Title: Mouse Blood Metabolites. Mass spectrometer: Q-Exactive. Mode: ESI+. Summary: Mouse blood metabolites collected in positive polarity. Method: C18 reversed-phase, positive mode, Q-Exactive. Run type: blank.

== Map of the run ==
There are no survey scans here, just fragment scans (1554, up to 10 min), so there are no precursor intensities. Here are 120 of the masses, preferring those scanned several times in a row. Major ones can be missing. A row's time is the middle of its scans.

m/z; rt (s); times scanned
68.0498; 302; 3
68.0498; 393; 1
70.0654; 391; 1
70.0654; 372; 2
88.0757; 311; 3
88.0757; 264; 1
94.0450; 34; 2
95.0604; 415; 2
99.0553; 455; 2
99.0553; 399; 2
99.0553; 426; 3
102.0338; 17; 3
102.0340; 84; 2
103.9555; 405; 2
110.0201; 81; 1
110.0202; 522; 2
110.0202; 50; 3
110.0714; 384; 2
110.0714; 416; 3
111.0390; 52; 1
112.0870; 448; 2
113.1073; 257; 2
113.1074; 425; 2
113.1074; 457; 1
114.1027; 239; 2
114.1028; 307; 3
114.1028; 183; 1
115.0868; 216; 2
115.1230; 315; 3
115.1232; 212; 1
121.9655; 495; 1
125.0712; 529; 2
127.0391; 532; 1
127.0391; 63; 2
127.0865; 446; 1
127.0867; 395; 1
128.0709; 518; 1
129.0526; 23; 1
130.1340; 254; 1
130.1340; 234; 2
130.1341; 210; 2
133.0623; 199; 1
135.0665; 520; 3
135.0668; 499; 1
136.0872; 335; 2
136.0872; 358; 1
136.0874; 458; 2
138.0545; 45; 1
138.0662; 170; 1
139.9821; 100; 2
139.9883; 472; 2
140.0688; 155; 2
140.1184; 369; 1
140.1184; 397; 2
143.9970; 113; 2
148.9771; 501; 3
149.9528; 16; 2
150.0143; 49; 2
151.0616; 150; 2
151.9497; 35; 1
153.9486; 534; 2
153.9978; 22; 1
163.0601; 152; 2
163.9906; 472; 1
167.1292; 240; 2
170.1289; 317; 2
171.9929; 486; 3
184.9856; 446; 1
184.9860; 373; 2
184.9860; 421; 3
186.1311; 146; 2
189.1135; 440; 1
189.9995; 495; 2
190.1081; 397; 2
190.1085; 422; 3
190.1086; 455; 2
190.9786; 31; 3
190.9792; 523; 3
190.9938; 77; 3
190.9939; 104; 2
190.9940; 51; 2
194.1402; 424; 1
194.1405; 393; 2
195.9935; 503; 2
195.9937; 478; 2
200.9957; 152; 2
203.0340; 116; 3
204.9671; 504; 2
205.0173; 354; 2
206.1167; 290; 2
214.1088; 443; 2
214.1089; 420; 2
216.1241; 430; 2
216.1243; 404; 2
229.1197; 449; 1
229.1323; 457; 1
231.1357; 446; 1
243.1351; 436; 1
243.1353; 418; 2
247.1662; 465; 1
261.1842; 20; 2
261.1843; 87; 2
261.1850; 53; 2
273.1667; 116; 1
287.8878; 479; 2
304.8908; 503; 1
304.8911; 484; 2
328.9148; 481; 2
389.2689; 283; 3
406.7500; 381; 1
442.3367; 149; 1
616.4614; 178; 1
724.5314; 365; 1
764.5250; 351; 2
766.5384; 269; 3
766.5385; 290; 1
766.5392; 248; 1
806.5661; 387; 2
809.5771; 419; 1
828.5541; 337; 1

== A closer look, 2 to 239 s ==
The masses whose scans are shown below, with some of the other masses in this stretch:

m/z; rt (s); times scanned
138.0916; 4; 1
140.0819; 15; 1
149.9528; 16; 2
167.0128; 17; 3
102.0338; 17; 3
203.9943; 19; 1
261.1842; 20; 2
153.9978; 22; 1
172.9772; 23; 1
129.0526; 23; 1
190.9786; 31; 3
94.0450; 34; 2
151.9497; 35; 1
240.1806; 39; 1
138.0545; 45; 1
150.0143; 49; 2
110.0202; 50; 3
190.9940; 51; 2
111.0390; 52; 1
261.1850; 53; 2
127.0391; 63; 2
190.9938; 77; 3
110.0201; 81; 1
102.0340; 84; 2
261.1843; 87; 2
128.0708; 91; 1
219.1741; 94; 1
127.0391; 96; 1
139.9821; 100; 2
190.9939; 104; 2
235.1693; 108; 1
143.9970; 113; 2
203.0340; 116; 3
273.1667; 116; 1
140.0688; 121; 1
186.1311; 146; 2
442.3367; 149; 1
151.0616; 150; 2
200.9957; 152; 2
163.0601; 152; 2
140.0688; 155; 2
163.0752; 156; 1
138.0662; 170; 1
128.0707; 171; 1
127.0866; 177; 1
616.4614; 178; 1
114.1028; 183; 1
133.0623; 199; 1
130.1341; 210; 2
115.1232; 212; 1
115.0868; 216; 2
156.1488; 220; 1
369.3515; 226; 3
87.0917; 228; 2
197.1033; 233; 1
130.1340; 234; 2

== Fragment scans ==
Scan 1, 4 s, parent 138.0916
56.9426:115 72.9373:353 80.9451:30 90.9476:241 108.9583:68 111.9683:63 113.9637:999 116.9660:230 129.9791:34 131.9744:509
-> Reads as inorganic or metal-containing ion. (p = 0.80)

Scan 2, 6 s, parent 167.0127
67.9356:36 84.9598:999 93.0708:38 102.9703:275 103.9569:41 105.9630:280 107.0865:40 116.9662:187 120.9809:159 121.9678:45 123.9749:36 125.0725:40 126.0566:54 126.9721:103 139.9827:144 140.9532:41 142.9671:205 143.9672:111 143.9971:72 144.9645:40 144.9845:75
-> Reads as inorganic or metal-containing ion. (p = 0.80)

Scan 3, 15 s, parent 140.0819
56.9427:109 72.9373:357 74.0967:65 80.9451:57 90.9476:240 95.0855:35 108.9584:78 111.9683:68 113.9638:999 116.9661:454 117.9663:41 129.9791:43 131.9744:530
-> Likely formula C6H9N3O ([M+H]+, ion C6H10N3O+). Much of the strong signal is not assigned to this ion.

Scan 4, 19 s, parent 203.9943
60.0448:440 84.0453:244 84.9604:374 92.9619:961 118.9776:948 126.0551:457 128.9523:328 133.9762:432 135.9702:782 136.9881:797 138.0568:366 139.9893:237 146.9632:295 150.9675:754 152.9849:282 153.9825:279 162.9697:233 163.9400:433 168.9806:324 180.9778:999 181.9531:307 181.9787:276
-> Reads as inorganic or metal-containing ion. (p = 0.80)

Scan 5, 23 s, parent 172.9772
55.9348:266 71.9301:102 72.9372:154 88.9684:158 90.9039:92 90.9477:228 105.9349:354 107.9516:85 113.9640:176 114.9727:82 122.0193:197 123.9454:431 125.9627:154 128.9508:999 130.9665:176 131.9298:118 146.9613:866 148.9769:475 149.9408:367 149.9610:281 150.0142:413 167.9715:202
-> Reads as inorganic or metal-containing ion. (p = 0.80)

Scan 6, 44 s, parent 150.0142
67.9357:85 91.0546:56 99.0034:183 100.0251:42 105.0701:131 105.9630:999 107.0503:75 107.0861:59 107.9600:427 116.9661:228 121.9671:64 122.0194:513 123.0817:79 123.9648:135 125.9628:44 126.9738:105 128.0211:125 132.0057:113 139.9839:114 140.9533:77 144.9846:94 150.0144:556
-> Losses from the precursor: CO to 122.0194. Formula: undetermined. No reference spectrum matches.

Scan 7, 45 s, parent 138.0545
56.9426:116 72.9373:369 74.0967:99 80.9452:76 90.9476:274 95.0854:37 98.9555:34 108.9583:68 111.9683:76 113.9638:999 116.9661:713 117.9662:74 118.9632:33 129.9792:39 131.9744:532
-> Best ion formula, uncertain: C7H8NO2+. Much of the strong signal is not assigned to this ion.

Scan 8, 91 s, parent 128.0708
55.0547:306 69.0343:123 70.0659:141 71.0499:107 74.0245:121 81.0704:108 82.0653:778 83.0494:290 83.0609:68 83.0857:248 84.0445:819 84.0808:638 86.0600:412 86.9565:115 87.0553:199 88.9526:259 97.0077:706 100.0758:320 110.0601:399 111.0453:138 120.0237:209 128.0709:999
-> Likely formula C6H9NO2 ([M+H]+, ion C6H10NO2+). (p = 0.81).
Fragment ions:
  128.0709: C6H10NO2+ (precursor)
  111.0453: C6H7O2+ (loss of NH3)
  110.0601: C6H8NO+ (loss of H2O)
  100.0758: C5H10NO+ (loss of CO)
  86.0600: C4H8NO+ (loss of C2H2O)
  84.0808: C5H10N+ (loss of CO2)
  84.0445: C4H6NO+ (loss of C2H4O)
  83.0494: C5H7O+ (loss of CH3NO)
  82.0653: C5H8N+ (loss of CH2O2)
  74.0245: C2H4NO2+ (loss of C4H6)
  71.0499: C4H7O+ (loss of C2H3NO)
  70.0659: C4H8N+ (loss of C2H2O2)
  69.0343: C4H5O+ (loss of C2H5NO)
  55.0547: C4H7+ (loss of C2H3NO2)
Possible structures for C6H11NO3 [M+H-H2O]+ (probability):
  Allysine, NC(CCCC=O)C(=O)O, p=0.10
  5-oxo-norleucine, CC(=O)CCC(N)C(=O)O, p=0.05
  none of these, p=0.85

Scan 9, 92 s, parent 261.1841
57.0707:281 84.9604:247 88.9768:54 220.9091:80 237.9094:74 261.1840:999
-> Best ion formula, uncertain: C17H25O2+. This scan alone may not settle the call.

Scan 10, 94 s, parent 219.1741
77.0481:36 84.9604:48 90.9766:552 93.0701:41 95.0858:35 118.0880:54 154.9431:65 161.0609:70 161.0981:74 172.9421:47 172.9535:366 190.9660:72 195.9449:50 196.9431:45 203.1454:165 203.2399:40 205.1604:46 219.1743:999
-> Best ion formula, uncertain: C15H23O+. This scan alone may not settle the call. Much of the strong signal is not assigned to this ion.

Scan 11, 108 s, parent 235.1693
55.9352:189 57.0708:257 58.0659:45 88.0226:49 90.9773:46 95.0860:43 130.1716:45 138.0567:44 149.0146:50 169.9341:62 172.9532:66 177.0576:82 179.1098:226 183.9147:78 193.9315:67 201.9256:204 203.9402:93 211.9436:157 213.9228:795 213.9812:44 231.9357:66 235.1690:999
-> Best ion formula, uncertain: C15H23O2+. Much of the strong signal is not assigned to this ion.

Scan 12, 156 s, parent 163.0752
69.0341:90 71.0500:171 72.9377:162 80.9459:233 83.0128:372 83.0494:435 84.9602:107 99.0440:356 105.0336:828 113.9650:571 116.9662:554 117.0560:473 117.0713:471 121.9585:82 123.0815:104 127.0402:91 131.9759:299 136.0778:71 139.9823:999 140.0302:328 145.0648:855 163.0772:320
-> Likely formula C10H10O2 ([M+H]+, ion C10H11O2+).

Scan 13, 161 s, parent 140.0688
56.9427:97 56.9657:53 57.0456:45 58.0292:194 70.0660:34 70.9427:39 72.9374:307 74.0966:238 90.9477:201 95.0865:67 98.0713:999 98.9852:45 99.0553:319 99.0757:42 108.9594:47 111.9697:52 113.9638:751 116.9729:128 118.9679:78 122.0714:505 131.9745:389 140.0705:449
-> Fragments with one fitting formula: 99.0553 C4H7N2O+, 58.0292 C2H4NO+. Formula: undetermined. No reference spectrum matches.

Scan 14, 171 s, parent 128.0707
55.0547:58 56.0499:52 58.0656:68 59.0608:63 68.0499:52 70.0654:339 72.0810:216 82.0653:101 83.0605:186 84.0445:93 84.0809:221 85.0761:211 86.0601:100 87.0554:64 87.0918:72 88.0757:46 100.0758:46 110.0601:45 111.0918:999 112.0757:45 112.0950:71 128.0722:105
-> Composition C6H10NO2+; not identified further. Much of the strong signal is not assigned to this ion.

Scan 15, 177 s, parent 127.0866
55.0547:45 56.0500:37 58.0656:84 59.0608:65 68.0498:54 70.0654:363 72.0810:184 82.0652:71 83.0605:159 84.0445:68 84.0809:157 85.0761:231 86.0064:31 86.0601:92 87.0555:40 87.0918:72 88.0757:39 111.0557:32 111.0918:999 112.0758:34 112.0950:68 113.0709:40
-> Composition C6H11N2O+; not identified further. (p = 0.99).
Fragment ions:
  113.0709: C5H9N2O+ (loss of CH2)
  86.0601: C4H8NO+ (loss of C2H3N)
  85.0761: C4H9N2+ (loss of C2H2O)
  84.0809: C5H10N+ (loss of HNCO)
  84.0445: C4H6NO+ (loss of C2H5N)
  83.0605: C4H7N2+ (loss of C2H4O)
  82.0652: C5H8N+ (loss of CH3NO)
  72.0810: C4H10N+ (loss of C2HNO)
  70.0654: C4H8N+ (loss of C2H3NO)
  68.0498: C4H6N+ (loss of C2H5NO)
  59.0608: C2H7N2+ (loss of C4H4O)
  58.0656: C3H8N+ (loss of C3H3NO)
  55.0547: C4H7+ (loss of C2H4N2O)

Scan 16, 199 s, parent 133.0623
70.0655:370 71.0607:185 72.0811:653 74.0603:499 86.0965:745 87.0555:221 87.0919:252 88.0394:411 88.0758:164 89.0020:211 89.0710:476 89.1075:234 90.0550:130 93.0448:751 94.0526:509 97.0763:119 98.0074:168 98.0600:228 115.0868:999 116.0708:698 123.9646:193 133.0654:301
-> Fragments with one fitting formula: 93.0448 C5H5N2+, 90.0550 C3H8NO2+, 89.0710 C3H9N2O+, 88.0394 C3H6NO2+, 87.0555 C3H7N2O+, 74.0603 C3H8NO+, 71.0607 C3H7N2+, 70.0655 C4H8N+. Commonly read as 70.0655 (proline immonium), though other structures fit. Formula: undetermined. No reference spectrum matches.

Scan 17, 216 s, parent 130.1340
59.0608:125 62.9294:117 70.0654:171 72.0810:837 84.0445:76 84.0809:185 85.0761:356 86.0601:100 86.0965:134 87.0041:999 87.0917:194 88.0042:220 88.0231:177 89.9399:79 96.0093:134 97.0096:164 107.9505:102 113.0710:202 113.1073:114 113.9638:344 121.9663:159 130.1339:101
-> Likely formula C6H15N3 ([M+H]+, ion C6H16N3+). Much of the strong signal is not assigned to this ion.

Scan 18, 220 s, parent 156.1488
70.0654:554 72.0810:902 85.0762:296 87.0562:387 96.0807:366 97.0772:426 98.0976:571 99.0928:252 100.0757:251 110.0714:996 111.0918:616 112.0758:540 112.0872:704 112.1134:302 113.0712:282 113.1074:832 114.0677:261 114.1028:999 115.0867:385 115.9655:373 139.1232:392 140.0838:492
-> Best ion formula, uncertain: C8H18N3+. (p = 0.76).
Fragment ions:
  139.1232: C8H15N2+ (loss of NH3)
  114.1028: C5H12N3+ (loss of C3H6)
  113.1074: C6H13N2+ (loss of C2H5N)
  112.0872: C5H10N3+ (loss of C3H8)
  111.0918: C6H11N2+ (loss of C2H7N)
  99.0928: C5H11N2+ (loss of C3H7N)
  98.0976: C6H12N+ (loss of C2H6N2)
  97.0772: C5H9N2+ (loss of C3H9N)
  96.0807: C6H10N+ (loss of C2H8N2)
  85.0762: C4H9N2+ (loss of C4H9N)
  72.0810: C4H10N+ (loss of C4H8N2)
  70.0654: C4H8N+ (loss of C4H10N2)

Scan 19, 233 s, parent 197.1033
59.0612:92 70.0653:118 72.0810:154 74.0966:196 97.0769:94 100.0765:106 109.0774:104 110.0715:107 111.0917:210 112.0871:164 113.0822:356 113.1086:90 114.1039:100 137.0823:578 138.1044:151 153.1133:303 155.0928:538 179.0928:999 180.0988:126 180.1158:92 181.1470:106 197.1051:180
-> Likely formula C8H12N4O2 ([M+H]+, ion C8H13N4O2+). (p = 0.93).
Fragment ions:
  197.1051: C8H13N4O2+ (precursor)
  179.0928: C8H11N4O+ (loss of H2O)
  155.0928: C6H11N4O+ (loss of C2H2O)
  153.1133: C7H13N4+ (loss of CO2)
  137.0823: C6H9N4+ (loss of C2H4O2)
  113.1086: C6H13N2+ (loss of C2N2O2)
  113.0822: C4H9N4+ (loss of C4H4O2)
  112.0871: C5H10N3+ (loss of C3H3NO2)
  111.0917: C6H11N2+ (loss of C2H2N2O2)
  110.0715: C5H8N3+ (loss of C3H5NO2)
  100.0765: C5H10NO+ (loss of C3H3N3O)
  97.0769: C5H9N2+
  72.0810: C4H10N+
  70.0653: C4H8N+
  59.0612: C2H7N2+

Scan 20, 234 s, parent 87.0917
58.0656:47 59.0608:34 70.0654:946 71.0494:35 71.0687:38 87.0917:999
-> Composition C4H11N2+; not identified further. (p = 1.00).
Fragment ions:
  87.0917: C4H11N2+ (precursor)
  70.0654: C4H8N+ (loss of NH3)
  58.0656: C3H8N+ (loss of CH3N)

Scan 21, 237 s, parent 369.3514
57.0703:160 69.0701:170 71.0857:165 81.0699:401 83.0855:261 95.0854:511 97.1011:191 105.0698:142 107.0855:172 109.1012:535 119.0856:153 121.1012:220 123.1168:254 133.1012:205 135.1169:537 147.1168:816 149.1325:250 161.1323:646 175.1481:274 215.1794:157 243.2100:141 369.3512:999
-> Composition C27H45+; not identified further. (p = 1.00). Likely class: Steroids and steroid derivatives.
Fragment ions:
  369.3512: C27H45+ (precursor)
  243.2100: C18H27+
  215.1794: C16H23+
  175.1481: C13H19+
  161.1323: C12H17+
  149.1325: C11H17+
  147.1168: C11H15+
  135.1169: C10H15+
  133.1012: C10H13+
  123.1168: C9H15+
  121.1012: C9H13+
  119.0856: C9H11+
  109.1012: C8H13+
  107.0855: C8H11+
  105.0698: C8H9+
  97.1011: C7H13+
  95.0854: C7H11+
  83.0855: C6H11+
  81.0699: C6H9+
  71.0857: C5H11+
  69.0701: C5H9+
  57.0703: C4H9+

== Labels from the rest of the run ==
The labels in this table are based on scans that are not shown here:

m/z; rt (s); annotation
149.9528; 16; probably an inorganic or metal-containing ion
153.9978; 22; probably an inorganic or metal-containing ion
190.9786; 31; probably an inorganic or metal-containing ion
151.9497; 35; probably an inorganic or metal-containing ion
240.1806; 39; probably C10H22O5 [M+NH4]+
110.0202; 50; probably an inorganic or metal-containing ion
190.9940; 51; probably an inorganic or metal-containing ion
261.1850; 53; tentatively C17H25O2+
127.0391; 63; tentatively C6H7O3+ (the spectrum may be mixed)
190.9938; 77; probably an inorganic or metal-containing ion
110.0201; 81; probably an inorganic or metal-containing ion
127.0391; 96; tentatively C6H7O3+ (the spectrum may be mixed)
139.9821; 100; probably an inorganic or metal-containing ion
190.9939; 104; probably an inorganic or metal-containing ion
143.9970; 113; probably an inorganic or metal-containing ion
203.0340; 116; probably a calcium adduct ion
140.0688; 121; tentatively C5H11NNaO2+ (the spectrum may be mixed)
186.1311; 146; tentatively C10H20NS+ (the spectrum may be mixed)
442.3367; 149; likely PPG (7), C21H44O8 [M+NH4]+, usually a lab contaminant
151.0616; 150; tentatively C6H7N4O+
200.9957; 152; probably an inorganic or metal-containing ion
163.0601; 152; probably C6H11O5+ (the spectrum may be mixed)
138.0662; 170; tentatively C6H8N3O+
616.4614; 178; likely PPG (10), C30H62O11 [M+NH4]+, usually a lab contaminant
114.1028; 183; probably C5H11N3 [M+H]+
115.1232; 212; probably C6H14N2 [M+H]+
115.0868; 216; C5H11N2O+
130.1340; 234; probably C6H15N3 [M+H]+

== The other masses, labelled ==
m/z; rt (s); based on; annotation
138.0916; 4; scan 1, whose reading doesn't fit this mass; unassigned
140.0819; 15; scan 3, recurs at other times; probably C6H9N3O [M+H]+ (the spectrum may be mixed) (perhaps background, or a peak's tail)
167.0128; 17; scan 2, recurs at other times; probably an inorganic or metal-containing ion (perhaps background, or a peak's tail)
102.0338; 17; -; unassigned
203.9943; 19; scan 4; probably an inorganic or metal-containing ion
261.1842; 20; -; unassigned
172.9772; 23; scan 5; probably an inorganic or metal-containing ion
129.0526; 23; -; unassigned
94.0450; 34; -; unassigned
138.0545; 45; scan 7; tentatively C7H8NO2+ (the spectrum may be mixed)
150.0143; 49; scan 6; unassigned
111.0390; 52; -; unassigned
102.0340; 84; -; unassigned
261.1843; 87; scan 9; tentatively C17H25O2+
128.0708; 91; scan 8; probably C6H9NO2 [M+H]+
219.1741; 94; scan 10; tentatively C15H23O+ (the spectrum may be mixed)
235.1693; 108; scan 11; tentatively C15H23O2+ (the spectrum may be mixed)
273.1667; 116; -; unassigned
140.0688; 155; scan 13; unassigned
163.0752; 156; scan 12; probably C10H10O2 [M+H]+
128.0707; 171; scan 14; probably C6H10NO2+ (the spectrum may be mixed)
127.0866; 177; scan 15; C6H11N2O+
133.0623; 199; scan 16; unassigned
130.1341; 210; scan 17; probably C6H15N3 [M+H]+ (the spectrum may be mixed)
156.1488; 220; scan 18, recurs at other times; tentatively C8H18N3+ (perhaps background, or a peak's tail)
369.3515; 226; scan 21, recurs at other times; C27H45+ (perhaps background, or a peak's tail)
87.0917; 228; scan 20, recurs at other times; C4H11N2+ (perhaps background, or a peak's tail)
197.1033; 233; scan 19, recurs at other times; probably C8H12N4O2 [M+H]+ (perhaps background, or a peak's tail)